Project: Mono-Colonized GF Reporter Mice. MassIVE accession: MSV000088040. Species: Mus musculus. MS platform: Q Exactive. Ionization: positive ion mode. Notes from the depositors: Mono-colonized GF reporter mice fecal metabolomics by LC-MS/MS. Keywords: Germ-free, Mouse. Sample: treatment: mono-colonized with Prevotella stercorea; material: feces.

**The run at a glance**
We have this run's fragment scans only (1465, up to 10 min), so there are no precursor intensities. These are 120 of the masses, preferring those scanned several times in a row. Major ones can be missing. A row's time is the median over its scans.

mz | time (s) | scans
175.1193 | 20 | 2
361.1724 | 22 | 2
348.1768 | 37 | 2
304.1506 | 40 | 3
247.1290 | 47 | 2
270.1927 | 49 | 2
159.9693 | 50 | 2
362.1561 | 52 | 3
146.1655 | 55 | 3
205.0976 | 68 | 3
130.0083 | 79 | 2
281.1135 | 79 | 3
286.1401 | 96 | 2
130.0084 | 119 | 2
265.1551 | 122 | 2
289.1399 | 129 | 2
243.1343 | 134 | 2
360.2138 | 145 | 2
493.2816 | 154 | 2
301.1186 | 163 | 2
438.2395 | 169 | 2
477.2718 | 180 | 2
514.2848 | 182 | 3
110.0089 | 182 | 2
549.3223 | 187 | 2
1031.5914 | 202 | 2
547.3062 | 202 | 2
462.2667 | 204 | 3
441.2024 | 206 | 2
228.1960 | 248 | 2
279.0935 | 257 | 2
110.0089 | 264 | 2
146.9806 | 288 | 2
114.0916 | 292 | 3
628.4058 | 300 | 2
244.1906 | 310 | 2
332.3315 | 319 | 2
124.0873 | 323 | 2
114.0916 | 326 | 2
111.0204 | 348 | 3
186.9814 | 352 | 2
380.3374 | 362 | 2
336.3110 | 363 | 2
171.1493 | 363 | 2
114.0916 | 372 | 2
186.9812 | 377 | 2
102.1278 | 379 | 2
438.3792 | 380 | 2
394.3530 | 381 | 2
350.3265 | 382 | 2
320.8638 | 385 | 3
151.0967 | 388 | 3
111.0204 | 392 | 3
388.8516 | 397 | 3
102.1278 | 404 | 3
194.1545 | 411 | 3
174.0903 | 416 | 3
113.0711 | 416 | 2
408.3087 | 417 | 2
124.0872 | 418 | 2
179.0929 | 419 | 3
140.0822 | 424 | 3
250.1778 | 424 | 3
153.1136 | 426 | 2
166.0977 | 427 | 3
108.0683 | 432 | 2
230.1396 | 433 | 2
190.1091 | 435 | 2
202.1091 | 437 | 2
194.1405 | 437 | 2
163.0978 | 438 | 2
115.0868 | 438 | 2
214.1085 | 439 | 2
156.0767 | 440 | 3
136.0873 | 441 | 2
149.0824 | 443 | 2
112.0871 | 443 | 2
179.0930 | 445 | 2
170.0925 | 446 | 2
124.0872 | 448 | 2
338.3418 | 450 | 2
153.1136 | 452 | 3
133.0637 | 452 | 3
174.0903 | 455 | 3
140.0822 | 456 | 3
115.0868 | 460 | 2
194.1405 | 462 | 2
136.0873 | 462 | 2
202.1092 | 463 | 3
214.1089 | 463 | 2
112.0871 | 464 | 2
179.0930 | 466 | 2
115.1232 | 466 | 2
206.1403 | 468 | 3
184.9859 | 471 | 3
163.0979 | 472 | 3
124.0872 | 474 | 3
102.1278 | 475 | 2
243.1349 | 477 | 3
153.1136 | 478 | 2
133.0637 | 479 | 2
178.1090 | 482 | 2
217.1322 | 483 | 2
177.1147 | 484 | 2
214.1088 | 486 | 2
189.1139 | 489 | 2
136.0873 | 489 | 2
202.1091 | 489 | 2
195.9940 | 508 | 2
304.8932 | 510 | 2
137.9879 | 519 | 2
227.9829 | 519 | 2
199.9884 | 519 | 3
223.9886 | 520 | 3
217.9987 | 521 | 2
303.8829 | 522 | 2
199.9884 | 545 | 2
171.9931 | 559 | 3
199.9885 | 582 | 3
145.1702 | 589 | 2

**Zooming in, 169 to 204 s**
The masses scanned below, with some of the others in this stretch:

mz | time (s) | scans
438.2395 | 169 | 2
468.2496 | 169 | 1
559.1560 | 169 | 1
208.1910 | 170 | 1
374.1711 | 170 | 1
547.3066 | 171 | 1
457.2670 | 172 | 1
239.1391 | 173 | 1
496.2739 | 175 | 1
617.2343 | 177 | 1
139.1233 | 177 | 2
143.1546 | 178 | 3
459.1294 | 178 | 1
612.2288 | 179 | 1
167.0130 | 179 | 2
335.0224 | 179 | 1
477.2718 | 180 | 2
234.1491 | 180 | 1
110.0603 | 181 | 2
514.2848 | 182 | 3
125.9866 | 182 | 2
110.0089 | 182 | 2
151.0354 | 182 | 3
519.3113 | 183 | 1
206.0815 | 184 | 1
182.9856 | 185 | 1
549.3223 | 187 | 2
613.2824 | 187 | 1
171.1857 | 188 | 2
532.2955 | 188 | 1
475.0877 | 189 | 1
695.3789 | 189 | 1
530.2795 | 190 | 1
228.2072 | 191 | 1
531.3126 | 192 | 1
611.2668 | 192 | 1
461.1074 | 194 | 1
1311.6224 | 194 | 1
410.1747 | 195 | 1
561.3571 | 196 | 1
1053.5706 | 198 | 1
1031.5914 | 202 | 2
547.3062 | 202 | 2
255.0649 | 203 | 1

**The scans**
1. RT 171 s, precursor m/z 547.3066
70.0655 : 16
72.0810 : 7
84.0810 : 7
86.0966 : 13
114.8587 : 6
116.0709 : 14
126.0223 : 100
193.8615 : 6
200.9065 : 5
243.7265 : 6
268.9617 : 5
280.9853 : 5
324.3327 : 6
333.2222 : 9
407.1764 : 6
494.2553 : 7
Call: Ion formula probably C26H47N2O8S+. A better scan would help confirm this. (p = 0.65).
Peak formulas, by exact mass: 70.0655: C4H8N+ | 72.0810: C4H10N+ | 84.0810: C5H10N+ | 86.0966: C5H12N+ | 116.0709: C5H10NO2+ | 126.0223: C2H8NO3S+

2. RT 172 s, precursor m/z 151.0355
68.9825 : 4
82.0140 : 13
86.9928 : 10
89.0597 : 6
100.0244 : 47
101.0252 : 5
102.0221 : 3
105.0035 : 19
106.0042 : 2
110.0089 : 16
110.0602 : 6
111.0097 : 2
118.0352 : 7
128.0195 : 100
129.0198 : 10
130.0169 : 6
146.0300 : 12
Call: Probably not a sample metabolite as such: magnesium adduct ion, MgC5H7N2O2+. (p = 0.79)

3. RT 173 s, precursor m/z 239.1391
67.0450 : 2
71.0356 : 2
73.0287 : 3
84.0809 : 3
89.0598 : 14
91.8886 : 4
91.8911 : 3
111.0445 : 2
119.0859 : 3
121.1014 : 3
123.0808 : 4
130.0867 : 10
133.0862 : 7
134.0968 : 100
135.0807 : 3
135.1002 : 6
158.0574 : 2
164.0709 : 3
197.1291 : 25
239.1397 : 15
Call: Ion formula probably C12H19N2O3+. (p = 0.72).
Candidates for C12H18N2O3 [M+H]+, with the chance of each: CC(=O)NC(CCCCn1cccc1)C(=O)O (in silico) (17%) | other (83%)
Peak formulas, by exact mass: 130.0867: C6H12NO2+ | 134.0968: C9H12N+ | 197.1291: C10H17N2O2+ (loss of C2H2O) | 239.1397: precursor

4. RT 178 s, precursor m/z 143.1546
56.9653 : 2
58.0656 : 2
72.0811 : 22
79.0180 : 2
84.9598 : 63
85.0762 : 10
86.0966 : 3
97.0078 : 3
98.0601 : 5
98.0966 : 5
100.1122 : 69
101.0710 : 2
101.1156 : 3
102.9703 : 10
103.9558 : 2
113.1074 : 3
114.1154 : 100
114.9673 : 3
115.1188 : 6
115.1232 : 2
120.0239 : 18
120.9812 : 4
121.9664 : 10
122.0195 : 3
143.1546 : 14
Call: Ion C8H19N2+, likely [M+H]+ of C8H18N2; structure open. (p = 0.74).
Peak formulas, by exact mass: 72.0811: C4H10N+ (loss of C4H9N) | 85.0762: C4H9N2+ (loss of C4H10) | 98.0966: C6H12N+ (loss of C2H7N) | 100.1122: C6H14N+ (loss of C2H5N) | 143.1546: precursor

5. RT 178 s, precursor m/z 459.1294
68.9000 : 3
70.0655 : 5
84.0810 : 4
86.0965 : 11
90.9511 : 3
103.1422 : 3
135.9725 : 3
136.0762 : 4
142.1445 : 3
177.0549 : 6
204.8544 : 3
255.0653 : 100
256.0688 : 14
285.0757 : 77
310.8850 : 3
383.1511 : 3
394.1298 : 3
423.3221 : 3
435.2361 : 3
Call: Fragments with one fitting formula: 86.0965 C5H12N+.

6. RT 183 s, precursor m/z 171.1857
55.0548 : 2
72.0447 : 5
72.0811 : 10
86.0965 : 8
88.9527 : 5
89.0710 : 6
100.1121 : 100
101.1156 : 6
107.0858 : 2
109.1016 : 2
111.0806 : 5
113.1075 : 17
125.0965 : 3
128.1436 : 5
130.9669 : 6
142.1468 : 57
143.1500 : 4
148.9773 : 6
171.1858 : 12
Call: Ion C10H23N2+, likely [M+H]+ of C10H22N2; structure open. (p = 0.89).
Candidates for C10H22N2 [M+H]+, with the chance of each: N,N,N',N'-tetraethylethene-1,2-diamine, CCN(C=CN(CC)CC)CC (17%) | other (83%)
Peak formulas, by exact mass: 72.0811: C4H10N+ (loss of C6H13N) | 86.0965: C5H12N+ (loss of C5H11N) | 100.1121: C6H14N+ (loss of C4H9N) | 113.1075: C6H13N2+ (loss of C4H10) | 128.1436: C8H18N+ (loss of C2H5N) | 171.1858: precursor

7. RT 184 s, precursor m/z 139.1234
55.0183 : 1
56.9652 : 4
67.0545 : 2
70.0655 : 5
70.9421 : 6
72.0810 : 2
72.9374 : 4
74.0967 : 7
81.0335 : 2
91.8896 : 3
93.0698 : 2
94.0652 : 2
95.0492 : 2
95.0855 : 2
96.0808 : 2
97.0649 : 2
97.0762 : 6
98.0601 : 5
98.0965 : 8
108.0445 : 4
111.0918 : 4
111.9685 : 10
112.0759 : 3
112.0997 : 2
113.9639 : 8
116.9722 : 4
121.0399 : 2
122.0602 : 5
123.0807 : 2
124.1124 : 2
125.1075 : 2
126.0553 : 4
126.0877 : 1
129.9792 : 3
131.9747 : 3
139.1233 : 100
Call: Ion formula probably C8H15N2+. This spectrum alone may not be enough to confirm it.

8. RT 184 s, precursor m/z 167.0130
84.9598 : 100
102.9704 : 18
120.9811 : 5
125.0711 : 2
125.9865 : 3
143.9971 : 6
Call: Likely inorganic or metal-containing ion. (p = 0.80)

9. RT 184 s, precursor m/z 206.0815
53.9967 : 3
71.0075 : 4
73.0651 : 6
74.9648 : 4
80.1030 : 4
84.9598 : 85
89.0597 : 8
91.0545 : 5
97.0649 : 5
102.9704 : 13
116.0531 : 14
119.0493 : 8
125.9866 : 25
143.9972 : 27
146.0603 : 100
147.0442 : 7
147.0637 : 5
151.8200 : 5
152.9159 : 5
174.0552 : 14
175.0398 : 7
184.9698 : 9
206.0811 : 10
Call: Probably not a sample metabolite as such: calcium adduct ion, CaC5H16N3O3+. (p = 0.82)

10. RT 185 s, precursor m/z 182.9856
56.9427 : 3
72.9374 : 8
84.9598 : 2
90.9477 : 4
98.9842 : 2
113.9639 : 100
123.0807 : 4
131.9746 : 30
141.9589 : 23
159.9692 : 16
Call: Likely inorganic or metal-containing ion. (p = 0.80)

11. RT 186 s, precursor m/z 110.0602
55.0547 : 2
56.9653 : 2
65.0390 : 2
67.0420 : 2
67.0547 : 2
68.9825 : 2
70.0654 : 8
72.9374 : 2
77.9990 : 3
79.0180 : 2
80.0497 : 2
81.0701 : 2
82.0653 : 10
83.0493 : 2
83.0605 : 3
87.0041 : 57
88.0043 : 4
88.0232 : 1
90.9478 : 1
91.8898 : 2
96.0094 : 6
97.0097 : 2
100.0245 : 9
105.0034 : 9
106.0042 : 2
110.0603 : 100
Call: Ion formula probably C6H8NO+. This spectrum alone may not be enough to confirm it.

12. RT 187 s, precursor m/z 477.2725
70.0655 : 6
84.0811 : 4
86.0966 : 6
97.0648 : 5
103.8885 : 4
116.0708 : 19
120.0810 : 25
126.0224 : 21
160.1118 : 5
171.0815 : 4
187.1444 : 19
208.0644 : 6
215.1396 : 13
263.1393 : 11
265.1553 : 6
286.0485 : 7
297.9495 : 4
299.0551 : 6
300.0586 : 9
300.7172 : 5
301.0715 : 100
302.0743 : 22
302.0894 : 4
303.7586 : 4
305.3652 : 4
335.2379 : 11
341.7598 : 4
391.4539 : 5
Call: Fragments with one fitting formula: 120.0810 C8H10N+, 116.0708 C5H10NO2+, 86.0966 C5H12N+, 70.0655 C4H8N+.

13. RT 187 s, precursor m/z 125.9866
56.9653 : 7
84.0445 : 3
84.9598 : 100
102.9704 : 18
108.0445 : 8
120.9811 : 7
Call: Probably not a sample metabolite as such: calcium adduct ion, CaC3H4NO2+. (p = 0.65)

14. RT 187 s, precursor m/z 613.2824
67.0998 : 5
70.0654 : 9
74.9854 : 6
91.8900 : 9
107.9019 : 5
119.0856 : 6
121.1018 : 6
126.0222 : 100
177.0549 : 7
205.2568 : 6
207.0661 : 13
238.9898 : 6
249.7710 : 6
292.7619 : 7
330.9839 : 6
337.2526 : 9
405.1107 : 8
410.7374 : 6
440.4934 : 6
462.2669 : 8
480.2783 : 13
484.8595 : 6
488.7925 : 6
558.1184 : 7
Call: Ion formula probably C26H49N2O10S2+. (p = 0.65).
Candidates for C26H45NO10S2 [M+NH4]+, with the chance of each: 3-Sulfocholyltaurine, CC(CCC(=O)NCCS(=O)(=O)O)C1CCC2C3C(O)CC4CC(OS(=O)(=O)O)CCC4(C)C3CC(O)C12C (13%) | CC(CCC(=O)NCCS(=O)(=O)O)C1CCC2C3C(OS(=O)(=O)O)C(O)C4CC(O)CCC4(C)C3CCC12C (8%) | CC(CCC(=O)NCCS(=O)(=O)O)C1CCC2C3C(OS(=O)(=O)O)CC4CC(O)CCC4(C)C3CC(O)C12C (5%) | other (74%)
Peak formulas, by exact mass: 70.0654: C4H8N+ | 119.0856: C9H11+ | 121.1018: C9H13+ | 126.0222: C2H8NO3S+ | 177.0549: C10H9O3+ | 207.0661: C11H11O4+

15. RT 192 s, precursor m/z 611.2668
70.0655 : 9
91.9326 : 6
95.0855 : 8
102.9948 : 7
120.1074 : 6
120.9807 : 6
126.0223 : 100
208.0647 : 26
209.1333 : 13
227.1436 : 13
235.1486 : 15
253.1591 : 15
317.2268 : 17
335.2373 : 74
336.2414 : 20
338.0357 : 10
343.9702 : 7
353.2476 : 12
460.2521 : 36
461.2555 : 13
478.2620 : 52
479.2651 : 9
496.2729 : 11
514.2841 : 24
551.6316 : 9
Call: Ion C26H47N2O10S2+, likely [M+NH4]+ of C26H43NO10S2; structure open. (p = 0.81).
Peak formulas, by exact mass: 70.0655: C4H8N+ | 95.0855: C7H11+ | 126.0223: C2H8NO3S+ | 208.0647: C7H14NO4S+ | 209.1333: C16H17+ | 227.1436: C16H19O+ | 338.0357: C11H16NO7S2+ | 514.2841: C26H44NO7S+ (loss of H3NO3S)

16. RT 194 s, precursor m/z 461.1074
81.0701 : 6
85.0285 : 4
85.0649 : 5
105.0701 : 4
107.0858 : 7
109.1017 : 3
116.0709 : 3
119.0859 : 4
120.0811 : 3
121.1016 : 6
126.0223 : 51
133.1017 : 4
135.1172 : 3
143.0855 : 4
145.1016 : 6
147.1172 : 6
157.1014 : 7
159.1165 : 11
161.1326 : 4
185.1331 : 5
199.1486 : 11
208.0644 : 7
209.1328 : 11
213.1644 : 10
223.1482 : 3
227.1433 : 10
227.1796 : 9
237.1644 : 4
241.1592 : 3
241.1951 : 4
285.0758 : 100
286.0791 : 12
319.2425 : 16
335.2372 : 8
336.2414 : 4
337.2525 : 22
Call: Ion C22H21O11+, likely [M+H]+ of C22H20O11; structure open. (p = 0.79).
Peak formulas, by exact mass: 81.0701: C6H9+ | 85.0285: C4H5O2+ | 85.0649: C5H9O+ | 105.0701: C8H9+ | 107.0858: C8H11+ | 121.1016: C9H13+ | 133.1017: C10H13+ | 143.0855: C11H11+ | 145.1016: C11H13+ | 147.1172: C11H15+ | 157.1014: C12H13+ | 159.1165: C12H15+ | 185.1331: C14H17+ | 209.1328: C16H17+ | 285.0758: C16H13O5+

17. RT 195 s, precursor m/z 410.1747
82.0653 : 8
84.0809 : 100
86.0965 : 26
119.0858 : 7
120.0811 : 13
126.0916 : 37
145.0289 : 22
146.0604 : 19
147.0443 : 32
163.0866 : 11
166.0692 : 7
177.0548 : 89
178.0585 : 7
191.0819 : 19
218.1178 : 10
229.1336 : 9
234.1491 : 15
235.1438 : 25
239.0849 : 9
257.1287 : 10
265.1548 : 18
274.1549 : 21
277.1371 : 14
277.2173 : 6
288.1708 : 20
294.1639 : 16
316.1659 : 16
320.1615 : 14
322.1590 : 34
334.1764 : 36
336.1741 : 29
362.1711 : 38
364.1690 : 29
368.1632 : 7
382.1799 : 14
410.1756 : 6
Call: Ion C19H28N3O5S+, likely [M+H]+ of C19H27N3O5S; structure open. (p = 0.77).
Peak formulas, by exact mass: 82.0653: C5H8N+ | 84.0809: C5H10N+ | 86.0965: C5H12N+ | 119.0858: C9H11+ | 120.0811: C8H10N+ | 126.0916: C7H12NO+ | 145.0289: C9H5O2+ | 146.0604: C9H8NO+ | 147.0443: C9H7O2+ | 163.0866: C9H11N2O+ | 166.0692: C9H12NS+ | 177.0548: C10H9O3+ | 191.0819: C10H11N2O2+ | 218.1178: C13H16NO2+ | 229.1336: C14H17N2O+ | 234.1491: C14H20NO2+ | 235.1438: C13H19N2O2+ | 239.0849: C11H15N2O2S+ | 257.1287: C15H17N2O2+ | 265.1548: C14H21N2O3+ | 274.1549: C15H20N3O2+ | 277.1371: C15H21N2OS+ | 288.1708: C16H22N3O2+ | 294.1639: C15H24N3OS+ | 316.1659: C17H22N3O3+ (loss of C2H6O2S) | 320.1615: C16H22N3O4+ (loss of C3H6OS) | 322.1590: C16H24N3O2S+ (loss of C3H4O3) | 334.1764: C17H24N3O4+ (loss of C2H4OS) | 336.1741: C17H26N3O2S+ (loss of C2H2O3) | 362.1711: C18H24N3O5+ (loss of CH4S) | 364.1690: C18H26N3O3S+ (loss of CH2O2) | 368.1632: C17H26N3O4S+ (loss of C2H2O) | 382.1799: C18H28N3O4S+ (loss of CO) | 410.1756: precursor

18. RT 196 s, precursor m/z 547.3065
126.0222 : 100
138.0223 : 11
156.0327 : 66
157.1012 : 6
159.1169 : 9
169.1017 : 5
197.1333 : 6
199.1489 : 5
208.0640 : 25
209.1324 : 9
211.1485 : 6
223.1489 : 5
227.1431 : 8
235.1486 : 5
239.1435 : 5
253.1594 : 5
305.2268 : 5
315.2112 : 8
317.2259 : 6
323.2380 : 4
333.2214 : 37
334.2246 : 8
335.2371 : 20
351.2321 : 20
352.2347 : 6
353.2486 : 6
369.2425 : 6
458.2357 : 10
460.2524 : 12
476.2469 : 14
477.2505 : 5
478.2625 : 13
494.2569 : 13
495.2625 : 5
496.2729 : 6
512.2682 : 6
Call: Ion formula probably C26H47N2O8S+. A better scan would help confirm this. (p = 0.56).
Peak formulas, by exact mass: 126.0222: C2H8NO3S+ | 138.0223: C3H8NO3S+ | 156.0327: C3H10NO4S+ | 157.1012: C12H13+ | 159.1169: C12H15+ | 169.1017: C13H13+ | 197.1333: C15H17+ | 199.1489: C15H19+ | 208.0640: C7H14NO4S+ | 211.1485: C16H19+ | 227.1431: C16H19O+ | 315.2112: C16H31N2O2S+ | 458.2357: C26H36NO4S+ | 476.2469: C26H38NO5S+ | 494.2569: C26H40NO6S+ (loss of 2 H2O + NH3) | 512.2682: C26H42NO7S+ (loss of H2O + NH3)

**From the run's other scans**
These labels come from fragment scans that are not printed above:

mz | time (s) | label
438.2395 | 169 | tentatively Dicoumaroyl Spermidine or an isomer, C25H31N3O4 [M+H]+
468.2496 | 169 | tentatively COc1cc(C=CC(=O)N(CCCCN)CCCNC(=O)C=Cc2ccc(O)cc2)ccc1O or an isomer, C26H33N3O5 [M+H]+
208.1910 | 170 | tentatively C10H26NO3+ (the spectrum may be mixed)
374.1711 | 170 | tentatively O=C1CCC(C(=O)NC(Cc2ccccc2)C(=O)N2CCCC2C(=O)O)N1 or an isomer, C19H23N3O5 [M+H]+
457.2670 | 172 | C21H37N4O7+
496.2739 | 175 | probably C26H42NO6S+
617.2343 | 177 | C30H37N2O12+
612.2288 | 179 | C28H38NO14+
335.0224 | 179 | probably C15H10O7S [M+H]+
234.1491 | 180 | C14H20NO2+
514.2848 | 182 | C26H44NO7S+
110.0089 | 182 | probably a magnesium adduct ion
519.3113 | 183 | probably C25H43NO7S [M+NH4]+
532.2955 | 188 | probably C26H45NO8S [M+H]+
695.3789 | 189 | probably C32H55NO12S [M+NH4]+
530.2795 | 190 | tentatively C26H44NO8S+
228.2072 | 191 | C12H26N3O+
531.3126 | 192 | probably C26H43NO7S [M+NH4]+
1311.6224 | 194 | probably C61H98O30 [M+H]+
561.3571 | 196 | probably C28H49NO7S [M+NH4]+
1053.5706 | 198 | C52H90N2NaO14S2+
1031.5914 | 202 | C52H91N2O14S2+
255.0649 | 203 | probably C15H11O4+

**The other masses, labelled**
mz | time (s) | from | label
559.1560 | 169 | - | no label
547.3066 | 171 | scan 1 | tentatively C26H47N2O8S+
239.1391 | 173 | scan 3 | tentatively C12H19N2O3+
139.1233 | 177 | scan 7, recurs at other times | tentatively C8H15N2+ (perhaps background, or a peak's tail)
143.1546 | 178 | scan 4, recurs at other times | probably C8H18N2 [M+H]+ (perhaps background, or a peak's tail)
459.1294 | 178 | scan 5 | no label
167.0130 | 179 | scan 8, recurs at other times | probably an inorganic or metal-containing ion (perhaps background, or a peak's tail)
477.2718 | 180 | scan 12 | no label
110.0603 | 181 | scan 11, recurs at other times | tentatively C6H8NO+ (perhaps background, or a peak's tail)
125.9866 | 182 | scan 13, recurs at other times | probably a calcium adduct ion (perhaps background, or a peak's tail)
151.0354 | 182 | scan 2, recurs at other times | probably a magnesium adduct ion (perhaps background, or a peak's tail)
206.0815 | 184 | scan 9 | probably a calcium adduct ion
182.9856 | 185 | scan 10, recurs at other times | probably an inorganic or metal-containing ion (perhaps background, or a peak's tail)
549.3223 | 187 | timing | probably [M+NH4]+ of the molecule that gives 532.2955 (C26H45NO8S)
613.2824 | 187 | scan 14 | tentatively C26H49N2O10S2+
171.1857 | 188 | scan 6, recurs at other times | probably C10H22N2 [M+H]+ (perhaps background, or a peak's tail)
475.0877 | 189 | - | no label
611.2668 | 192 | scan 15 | probably C26H43NO10S2 [M+NH4]+
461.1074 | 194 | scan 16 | probably C22H20O11 [M+H]+
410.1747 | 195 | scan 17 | probably C19H27N3O5S [M+H]+
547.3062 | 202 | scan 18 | tentatively C26H47N2O8S+

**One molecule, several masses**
- At 188 s, 2 masses probably come from one molecule, C26H45NO8S: 532.2955 [M+H]+ and 549.3223 [M+NH4]+.